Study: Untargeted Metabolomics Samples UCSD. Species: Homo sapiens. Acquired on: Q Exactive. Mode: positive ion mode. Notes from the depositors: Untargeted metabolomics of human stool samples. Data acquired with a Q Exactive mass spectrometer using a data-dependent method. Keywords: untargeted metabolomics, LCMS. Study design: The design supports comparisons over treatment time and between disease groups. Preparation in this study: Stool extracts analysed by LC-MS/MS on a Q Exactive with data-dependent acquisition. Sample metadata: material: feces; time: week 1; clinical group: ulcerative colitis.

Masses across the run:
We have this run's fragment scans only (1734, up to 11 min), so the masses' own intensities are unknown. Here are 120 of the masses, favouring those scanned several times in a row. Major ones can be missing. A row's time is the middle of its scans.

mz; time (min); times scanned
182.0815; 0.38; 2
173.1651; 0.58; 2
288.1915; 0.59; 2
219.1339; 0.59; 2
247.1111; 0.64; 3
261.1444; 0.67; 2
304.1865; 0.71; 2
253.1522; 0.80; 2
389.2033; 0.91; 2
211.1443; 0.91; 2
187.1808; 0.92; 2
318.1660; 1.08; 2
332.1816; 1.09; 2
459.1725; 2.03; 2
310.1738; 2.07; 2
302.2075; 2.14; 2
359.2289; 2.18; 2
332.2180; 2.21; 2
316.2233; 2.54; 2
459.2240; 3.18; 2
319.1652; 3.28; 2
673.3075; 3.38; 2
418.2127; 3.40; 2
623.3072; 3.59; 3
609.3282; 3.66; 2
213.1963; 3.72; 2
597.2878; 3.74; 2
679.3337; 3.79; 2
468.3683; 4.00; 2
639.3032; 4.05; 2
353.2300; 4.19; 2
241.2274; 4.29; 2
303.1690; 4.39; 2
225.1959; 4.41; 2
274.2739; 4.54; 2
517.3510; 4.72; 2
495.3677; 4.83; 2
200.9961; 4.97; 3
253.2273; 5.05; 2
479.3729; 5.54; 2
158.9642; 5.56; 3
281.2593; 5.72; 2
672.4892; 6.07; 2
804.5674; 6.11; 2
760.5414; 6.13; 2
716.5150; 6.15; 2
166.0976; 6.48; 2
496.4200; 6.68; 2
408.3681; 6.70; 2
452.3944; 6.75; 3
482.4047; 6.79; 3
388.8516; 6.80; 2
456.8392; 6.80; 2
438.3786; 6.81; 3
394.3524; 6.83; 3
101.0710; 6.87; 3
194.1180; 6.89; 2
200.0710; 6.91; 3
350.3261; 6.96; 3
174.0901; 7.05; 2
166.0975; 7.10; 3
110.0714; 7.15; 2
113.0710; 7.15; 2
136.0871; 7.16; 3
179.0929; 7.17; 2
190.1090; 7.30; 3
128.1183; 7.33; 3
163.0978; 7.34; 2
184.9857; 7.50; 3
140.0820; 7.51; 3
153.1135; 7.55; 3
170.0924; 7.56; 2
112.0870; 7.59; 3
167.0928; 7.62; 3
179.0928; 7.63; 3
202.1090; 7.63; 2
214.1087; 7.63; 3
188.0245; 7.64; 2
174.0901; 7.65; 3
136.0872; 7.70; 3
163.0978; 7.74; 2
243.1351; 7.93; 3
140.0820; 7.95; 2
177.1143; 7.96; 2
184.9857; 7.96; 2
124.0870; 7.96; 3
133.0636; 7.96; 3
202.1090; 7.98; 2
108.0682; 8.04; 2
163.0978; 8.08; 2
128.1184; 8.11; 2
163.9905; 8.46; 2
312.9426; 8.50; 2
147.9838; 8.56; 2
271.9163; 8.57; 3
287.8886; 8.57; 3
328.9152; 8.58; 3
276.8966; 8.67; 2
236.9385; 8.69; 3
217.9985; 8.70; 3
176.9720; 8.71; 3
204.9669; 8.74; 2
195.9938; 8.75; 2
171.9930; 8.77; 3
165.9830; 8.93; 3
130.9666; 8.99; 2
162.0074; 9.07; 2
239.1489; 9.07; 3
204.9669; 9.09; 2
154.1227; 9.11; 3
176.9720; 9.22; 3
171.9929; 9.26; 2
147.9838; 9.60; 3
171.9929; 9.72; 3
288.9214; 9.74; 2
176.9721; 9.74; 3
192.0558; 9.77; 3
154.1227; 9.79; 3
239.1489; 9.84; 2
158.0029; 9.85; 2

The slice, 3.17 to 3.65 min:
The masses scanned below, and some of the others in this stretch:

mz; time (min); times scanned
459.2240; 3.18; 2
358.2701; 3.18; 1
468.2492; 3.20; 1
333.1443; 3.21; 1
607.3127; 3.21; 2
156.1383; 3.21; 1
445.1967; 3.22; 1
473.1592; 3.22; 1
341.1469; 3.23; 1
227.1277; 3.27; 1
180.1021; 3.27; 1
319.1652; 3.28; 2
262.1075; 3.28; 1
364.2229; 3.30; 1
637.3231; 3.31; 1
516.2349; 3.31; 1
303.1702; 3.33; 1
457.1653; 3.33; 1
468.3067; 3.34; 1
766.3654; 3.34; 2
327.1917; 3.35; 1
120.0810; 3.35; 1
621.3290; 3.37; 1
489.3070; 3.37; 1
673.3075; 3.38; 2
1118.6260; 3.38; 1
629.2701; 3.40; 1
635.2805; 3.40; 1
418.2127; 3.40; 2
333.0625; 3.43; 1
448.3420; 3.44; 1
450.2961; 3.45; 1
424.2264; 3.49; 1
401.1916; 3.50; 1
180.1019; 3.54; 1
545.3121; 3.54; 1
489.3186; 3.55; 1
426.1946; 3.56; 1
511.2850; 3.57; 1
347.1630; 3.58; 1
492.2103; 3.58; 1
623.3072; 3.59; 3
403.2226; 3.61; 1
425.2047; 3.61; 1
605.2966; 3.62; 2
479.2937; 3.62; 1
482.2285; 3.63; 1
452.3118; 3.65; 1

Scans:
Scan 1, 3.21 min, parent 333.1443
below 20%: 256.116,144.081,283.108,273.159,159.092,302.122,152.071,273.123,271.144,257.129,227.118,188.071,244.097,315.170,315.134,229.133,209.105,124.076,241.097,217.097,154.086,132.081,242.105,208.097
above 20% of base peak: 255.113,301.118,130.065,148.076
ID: Tentative composition C17H21N2O5+.
Assigned peaks:
- 315.134: C17H19N2O4+
- 301.118: C16H17N2O4+
- 283.108: C16H15N2O3+
- 273.123: C15H17N2O3+
- 271.144: C16H19N2O2+
- 257.129: C15H17N2O2+
- 255.113: C15H15N2O2+
- 244.097: C14H14NO3+
- 241.097: C14H13N2O2+
- 229.133: C14H17N2O+
- 227.118: C14H15N2O+
- 188.071: C11H10NO2+
- 159.092: C10H11N2+
- 152.071: C8H10NO2+
- 148.076: C9H10NO+
- 144.081: C10H10N+
- 130.065: C9H8N+
- 124.076: C7H10NO+

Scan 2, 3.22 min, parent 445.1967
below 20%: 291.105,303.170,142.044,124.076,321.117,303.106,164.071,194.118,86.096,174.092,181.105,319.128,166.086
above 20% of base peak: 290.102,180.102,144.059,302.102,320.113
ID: Tentative composition C23H29N2O7+.
Assigned peaks:
- 320.113: C16H18NO6+
- 303.170: C17H23N2O3+
- 302.102: C16H16NO5+
- 290.102: C15H16NO5+
- 180.102: C10H14NO2+
- 124.076: C7H10NO+

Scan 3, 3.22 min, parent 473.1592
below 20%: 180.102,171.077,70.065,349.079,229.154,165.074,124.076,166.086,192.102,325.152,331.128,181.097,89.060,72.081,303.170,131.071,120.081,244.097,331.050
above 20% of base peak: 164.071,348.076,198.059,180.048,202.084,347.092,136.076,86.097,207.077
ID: Small ions: 171.077 C7H11N2O3+, 136.076 C8H10NO+, 131.071 C6H11O3+, 124.076 C7H10NO+, 120.081 C8H10N+, 89.060 C4H9O2+, 86.097 C5H12N+, 72.081 C4H10N+, 70.065 C4H8N+. Tentative formulas, best first: C20H29N2O9S+, score 0.28. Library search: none.

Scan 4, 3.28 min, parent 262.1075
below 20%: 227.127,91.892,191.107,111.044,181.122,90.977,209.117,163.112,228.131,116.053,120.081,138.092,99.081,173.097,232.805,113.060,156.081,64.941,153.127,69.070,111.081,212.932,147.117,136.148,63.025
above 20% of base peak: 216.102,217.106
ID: Ion C14H16NO4+, likely [M+H]+ of C14H15NO4; structure open.
Assigned peaks:
- 216.102: C13H14NO2+
- 191.107: C12H15O2+
- 173.097: C12H13O+
- 163.112: C11H15O+
- 138.092: C8H12NO+
- 120.081: C8H10N+
- 111.044: C6H7O2+
- 99.081: C6H11O+

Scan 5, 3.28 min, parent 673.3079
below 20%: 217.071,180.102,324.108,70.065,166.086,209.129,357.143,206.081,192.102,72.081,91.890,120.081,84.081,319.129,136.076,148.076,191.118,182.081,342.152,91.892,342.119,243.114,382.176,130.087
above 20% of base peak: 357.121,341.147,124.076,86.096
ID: Small ions: 136.076 C8H10NO+, 124.076 C7H10NO+, 120.081 C8H10N+, 86.096 C5H12N+, 84.081 C5H10N+, 72.081 C4H10N+, 70.065 C4H8N+. Formula: undetermined. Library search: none.

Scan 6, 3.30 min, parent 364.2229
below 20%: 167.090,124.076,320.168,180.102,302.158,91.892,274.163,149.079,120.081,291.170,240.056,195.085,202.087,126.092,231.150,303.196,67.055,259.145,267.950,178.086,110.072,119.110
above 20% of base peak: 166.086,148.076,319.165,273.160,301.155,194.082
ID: Precursor loses C2H7N to 319.165, C3H9NO2 to 273.160. Tentative formulas, best first: C19H30N3O4+, score 0.68. The first would be C19H29N3O4 as [M+H]+. Under C19H30N3O4+: assigned ions: 319.165 C17H23N2O4+, 301.155 C17H21N2O3+, 291.170 C16H23N2O3+, 273.160 C16H21N2O2+, 202.087 C12H12NO2+, 194.082 C10H12NO3+, 180.102 C10H14NO2+, 166.086 C9H12NO2+, 148.076 C9H10NO+, 124.076 C7H10NO+, 120.081 C8H10N+. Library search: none.

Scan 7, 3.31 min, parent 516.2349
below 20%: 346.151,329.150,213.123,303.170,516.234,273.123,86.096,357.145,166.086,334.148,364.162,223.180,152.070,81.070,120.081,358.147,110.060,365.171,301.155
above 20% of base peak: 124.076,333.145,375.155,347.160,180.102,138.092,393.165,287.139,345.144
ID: Small ions: 152.070 C8H10NO2+, 138.092 C8H12NO+, 124.076 C7H10NO+, 120.081 C8H10N+, 110.060 C6H8NO+, 86.096 C5H12N+, 81.070 C6H9+. Formula: undetermined. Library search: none.

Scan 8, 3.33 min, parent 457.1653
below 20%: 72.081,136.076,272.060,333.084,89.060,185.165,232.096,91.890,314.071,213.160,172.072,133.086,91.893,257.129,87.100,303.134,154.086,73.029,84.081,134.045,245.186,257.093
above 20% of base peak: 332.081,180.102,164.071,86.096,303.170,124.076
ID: Small ions: 172.072 C6H10N3O3+, 154.086 C8H12NO2+, 136.076 C8H10NO+, 133.086 C6H13O3+, 124.076 C7H10NO+, 89.060 C4H9O2+, 86.096 C5H12N+, 84.081 C5H10N+, 73.029 C3H5O2+, 72.081 C4H10N+. Tentative formulas, best first: C21H25N6O4S+, score 0.09. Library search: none.

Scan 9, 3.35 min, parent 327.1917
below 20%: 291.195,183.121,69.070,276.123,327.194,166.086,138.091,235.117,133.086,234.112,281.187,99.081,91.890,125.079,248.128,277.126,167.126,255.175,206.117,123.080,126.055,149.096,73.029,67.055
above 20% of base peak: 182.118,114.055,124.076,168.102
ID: Tentative composition C16H27N2O5+.
Assigned peaks:
- 327.194: precursor
- 281.187: C15H25N2O3+
- 248.128: C14H18NO3+
- 234.112: C13H16NO3+
- 206.117: C12H16NO2+
- 182.118: C10H16NO2+
- 168.102: C9H14NO2+
- 166.086: C9H12NO2+
- 149.096: C10H13O+
- 138.091: C8H12NO+
- 133.086: C6H13O3+
- 126.055: C6H8NO2+
- 124.076: C7H10NO+
- 123.080: C8H11O+
- 114.055: C5H8NO2+
- 99.081: C6H11O+
- 73.029: C3H5O2+
- 69.070: C5H9+
- 67.055: C5H7+

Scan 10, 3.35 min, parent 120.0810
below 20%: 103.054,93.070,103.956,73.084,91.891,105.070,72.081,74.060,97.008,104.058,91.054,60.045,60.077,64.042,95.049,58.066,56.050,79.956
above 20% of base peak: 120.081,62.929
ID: Tentative composition C8H10N+.

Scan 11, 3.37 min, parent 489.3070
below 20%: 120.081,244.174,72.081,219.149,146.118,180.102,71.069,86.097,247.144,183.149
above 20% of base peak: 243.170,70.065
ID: Ion formula C26H41N4O5+; adduct and structure open. Likely class: Polypeptides.
Assigned peaks:
- 243.170: C12H23N2O3+
- 219.149: C13H19N2O+
- 146.118: C7H16NO2+
- 120.081: C8H10N+
- 72.081: C4H10N+
- 70.065: C4H8N+

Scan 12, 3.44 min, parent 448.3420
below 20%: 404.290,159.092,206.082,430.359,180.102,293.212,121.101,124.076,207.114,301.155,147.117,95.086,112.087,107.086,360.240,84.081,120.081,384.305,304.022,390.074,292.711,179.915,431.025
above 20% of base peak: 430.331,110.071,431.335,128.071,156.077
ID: Ion formula C27H46NO4+; adduct and structure open. Likely class: Steroids and steroid derivatives.
Assigned peaks:
- 430.331: C27H44NO3+
- 293.212: C18H29O3+
- 206.082: C11H12NO3+
- 180.102: C10H14NO2+
- 147.117: C11H15+
- 128.071: C6H10NO2+
- 124.076: C7H10NO+
- 121.101: C9H13+
- 120.081: C8H10N+
- 107.086: C8H11+
- 95.086: C7H11+
- 84.081: C5H10N+

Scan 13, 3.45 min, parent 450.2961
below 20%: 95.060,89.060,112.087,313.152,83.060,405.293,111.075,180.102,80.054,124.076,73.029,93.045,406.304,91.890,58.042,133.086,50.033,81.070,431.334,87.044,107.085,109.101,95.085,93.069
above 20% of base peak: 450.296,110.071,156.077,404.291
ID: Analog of FA 18:2 amide of histidine; mass difference +31.9898, +O2. Likely C24H39N3O5, observed as [M+H]+. Treat the relationship as a lead only.
Assigned peaks:
- 450.296: precursor
- 404.291: C23H38N3O3+
- 156.077: C6H10N3O2+
- 112.087: C5H10N3+
- 110.071: C5H8N3+
- 95.085: C7H11+
- 95.060: C5H7N2+
- 93.045: C5H5N2+
- 83.060: C4H7N2+
- 81.070: C6H9+

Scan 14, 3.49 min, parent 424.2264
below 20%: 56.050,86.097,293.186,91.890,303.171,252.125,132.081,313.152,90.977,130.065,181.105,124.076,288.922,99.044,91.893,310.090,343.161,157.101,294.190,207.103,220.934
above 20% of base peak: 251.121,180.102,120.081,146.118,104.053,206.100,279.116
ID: Ion C21H34N3O4S+, likely [M+H]+ of C21H33N3O4S; structure open.
Assigned peaks:
- 303.171: C17H23N2O3+
- 293.186: C16H25N2O3+
- 279.116: C14H19N2O2S+
- 251.121: C13H19N2OS+
- 206.100: C12H16NS+
- 180.102: C10H14NO2+
- 157.101: C12H13+
- 146.118: C7H16NO2+
- 132.081: C9H10N+
- 130.065: C9H8N+
- 124.076: C7H10NO+
- 120.081: C8H10N+
- 104.053: C4H10NS+
- 99.044: C5H7O2+
- 86.097: C5H12N+
- 56.050: C3H6N+
Candidates for C21H33N3O4S [M+H]+, with the chance of each:
- COC(=O)C(CC(C)C)NC(=O)C(Cc1ccccc1)NC(=O)C(N)CCSC (in silico) (14%)
- CCC(C)C(NC(=O)C(Cc1ccccc1)NC(=O)C(N)CCSC)C(=O)OC (in silico) (3%)
- not listed (83%)

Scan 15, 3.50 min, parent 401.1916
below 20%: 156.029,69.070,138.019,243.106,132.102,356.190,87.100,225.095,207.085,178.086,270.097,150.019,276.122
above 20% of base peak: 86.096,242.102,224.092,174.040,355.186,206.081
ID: Ion C18H29N2O8+, likely [M+H]+ of C18H28N2O8; structure open. Likely class: Carboxylic acids and derivatives.
Assigned peaks:
- 355.186: C17H27N2O6+
- 242.102: C11H16NO5+
- 224.092: C11H14NO4+
- 206.081: C11H12NO3+
- 174.040: C6H8NO5+
- 156.029: C6H6NO4+
- 138.019: C6H4NO3+
- 132.102: C6H14NO2+
- 86.096: C5H12N+
- 69.070: C5H9+

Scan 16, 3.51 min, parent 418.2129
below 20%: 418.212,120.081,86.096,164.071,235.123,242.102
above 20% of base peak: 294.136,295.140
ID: Tentative formulas, best first: C25H28N3O3+, score 0.58. The first would be C25H27N3O3 as [M+H]+. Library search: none.

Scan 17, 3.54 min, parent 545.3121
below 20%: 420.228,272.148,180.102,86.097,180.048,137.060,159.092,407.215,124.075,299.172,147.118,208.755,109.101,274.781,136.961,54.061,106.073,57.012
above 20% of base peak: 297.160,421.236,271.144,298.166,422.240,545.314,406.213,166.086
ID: Small ions: 159.092 C10H11N2+, 137.060 C8H9O2+, 86.097 C5H12N+. Formula: undetermined. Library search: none.

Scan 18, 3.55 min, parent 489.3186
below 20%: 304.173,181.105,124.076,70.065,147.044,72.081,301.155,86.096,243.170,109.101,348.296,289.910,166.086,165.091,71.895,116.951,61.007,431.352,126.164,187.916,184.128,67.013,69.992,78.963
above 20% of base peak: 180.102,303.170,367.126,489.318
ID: Small ions: 165.091 C10H13O2+, 124.076 C7H10NO+, 109.101 C8H13+, 86.096 C5H12N+, 72.081 C4H10N+, 70.065 C4H8N+. Formula: undetermined. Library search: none.

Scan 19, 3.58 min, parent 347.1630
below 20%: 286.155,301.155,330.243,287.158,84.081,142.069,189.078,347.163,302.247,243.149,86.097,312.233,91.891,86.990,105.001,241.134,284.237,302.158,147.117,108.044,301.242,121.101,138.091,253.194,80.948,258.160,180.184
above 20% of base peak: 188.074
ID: Small ions: 86.097 C5H12N+, 84.081 C5H10N+. Tentative formulas, best first: C15H27N2O5S+, score 0.10. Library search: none.

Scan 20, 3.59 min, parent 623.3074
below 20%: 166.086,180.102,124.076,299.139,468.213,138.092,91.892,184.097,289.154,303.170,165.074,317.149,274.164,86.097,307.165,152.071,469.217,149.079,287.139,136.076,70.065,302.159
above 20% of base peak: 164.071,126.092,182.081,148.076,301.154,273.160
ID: Tentative composition C33H43N4O8+. This ion alone may not settle the call.
Assigned peaks:
- 468.213: C25H30N3O6+
- 317.149: C17H21N2O4+
- 307.165: C16H23N2O4+
- 303.170: C17H23N2O3+
- 301.154: C17H21N2O3+
- 299.139: C17H19N2O3+
- 289.154: C16H21N2O3+
- 287.139: C16H19N2O3+
- 273.160: C16H21N2O2+
- 184.097: C9H14NO3+
- 182.081: C9H12NO3+
- 180.102: C10H14NO2+
- 166.086: C9H12NO2+
- 164.071: C9H10NO2+
- 152.071: C8H10NO2+
- 148.076: C9H10NO+
- 138.092: C8H12NO+
- 136.076: C8H10NO+
- 126.092: C7H12NO+
- 124.076: C7H10NO+
- 86.097: C5H12N+
- 70.065: C4H8N+

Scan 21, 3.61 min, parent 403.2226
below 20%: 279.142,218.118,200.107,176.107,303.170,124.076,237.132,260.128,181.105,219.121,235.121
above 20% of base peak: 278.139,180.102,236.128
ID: Ion C22H31N2O5+, likely [M+H]+ of C22H30N2O5; structure open. Likely class: Carboxylic acids and derivatives. This ion alone may not settle the call.
Assigned peaks:
- 303.170: C17H23N2O3+
- 278.139: C15H20NO4+
- 260.128: C15H18NO3+
- 236.128: C13H18NO3+
- 218.118: C13H16NO2+
- 200.107: C13H14NO+
- 180.102: C10H14NO2+
- 176.107: C11H14NO+
- 124.076: C7H10NO+

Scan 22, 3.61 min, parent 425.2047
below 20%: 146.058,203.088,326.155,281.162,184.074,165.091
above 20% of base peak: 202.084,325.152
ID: Elutes with scan 21, and the two masses fit one molecule, C22H30N2O5, as [M+H]+ there and [M+Na]+ here. The ion is then C22H30N2NaO5+.
Assigned peaks:
- 325.152: C17H22N2NaO3+
- 281.162: C16H22N2NaO+
- 202.084: C10H13NNaO2+
- 146.058: C7H9NNaO+

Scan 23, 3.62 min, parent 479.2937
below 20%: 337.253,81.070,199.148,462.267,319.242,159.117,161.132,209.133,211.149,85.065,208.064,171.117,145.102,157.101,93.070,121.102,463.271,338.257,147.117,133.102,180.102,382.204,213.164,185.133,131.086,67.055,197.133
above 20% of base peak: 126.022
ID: Level 4: C26H43N2O4S+.
Assigned peaks:
- 462.267: C26H40NO4S+
- 211.149: C16H19+
- 208.064: C7H14NO4S+
- 199.148: C15H19+
- 171.117: C13H15+
- 161.132: C12H17+
- 159.117: C12H15+
- 157.101: C12H13+
- 145.102: C11H13+
- 126.022: C2H8NO3S+
- 121.102: C9H13+
- 93.070: C7H9+
- 85.065: C5H9O+
- 81.070: C6H9+

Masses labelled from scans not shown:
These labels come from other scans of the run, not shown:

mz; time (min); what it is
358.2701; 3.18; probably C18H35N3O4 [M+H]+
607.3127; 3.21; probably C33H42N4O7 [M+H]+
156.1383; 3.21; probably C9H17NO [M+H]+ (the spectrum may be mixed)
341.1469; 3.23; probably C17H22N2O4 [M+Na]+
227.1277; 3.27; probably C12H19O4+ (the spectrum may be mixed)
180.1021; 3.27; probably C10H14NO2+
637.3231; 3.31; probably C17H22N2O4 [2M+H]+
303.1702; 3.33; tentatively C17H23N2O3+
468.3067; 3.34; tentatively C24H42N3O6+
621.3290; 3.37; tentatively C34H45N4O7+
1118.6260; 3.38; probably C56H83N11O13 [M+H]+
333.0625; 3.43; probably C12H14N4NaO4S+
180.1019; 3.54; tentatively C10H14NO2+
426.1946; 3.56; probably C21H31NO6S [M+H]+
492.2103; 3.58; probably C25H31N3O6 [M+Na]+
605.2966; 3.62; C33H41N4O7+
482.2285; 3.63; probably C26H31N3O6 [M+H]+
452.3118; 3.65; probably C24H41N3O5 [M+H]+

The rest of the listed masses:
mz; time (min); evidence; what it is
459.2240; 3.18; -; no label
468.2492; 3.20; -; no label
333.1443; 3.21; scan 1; tentatively C17H21N2O5+
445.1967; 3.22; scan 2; tentatively C23H29N2O7+
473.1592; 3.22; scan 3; no label
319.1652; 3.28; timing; probably [M+H]+ of the molecule that gives 341.1469 (C17H22N2O4)
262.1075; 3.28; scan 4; probably C14H15NO4 [M+H]+
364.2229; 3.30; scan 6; no label
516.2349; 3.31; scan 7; no label
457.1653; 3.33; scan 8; no label
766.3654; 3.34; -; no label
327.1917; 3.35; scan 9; tentatively C16H27N2O5+
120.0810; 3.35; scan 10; tentatively C8H10N+
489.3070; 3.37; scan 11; C26H41N4O5+
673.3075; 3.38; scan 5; no label
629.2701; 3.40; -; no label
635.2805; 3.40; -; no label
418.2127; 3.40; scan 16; no label
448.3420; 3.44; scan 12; C27H46NO4+
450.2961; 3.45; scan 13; probably C24H39N3O5 [M+H]+
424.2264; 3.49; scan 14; probably C21H33N3O4S [M+H]+
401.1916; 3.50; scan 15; probably C18H28N2O8 [M+H]+
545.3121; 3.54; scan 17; no label
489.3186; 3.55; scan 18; no label
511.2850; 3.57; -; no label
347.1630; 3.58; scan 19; no label
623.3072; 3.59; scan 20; tentatively C33H43N4O8+
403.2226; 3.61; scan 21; probably C22H30N2O5 [M+H]+
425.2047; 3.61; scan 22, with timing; probably [M+Na]+ of the molecule that gives 403.2226 (C22H30N2O5)
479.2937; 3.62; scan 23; C26H43N2O4S+

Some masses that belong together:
- At 3.23 min, 2 masses probably come from one molecule, C17H22N2O4: 341.1469 [M+Na]+ and 319.1652 [M+H]+.
- At 3.61 min, 2 masses probably come from one molecule, C22H30N2O5: 403.2226 [M+H]+ and 425.2047 [M+Na]+.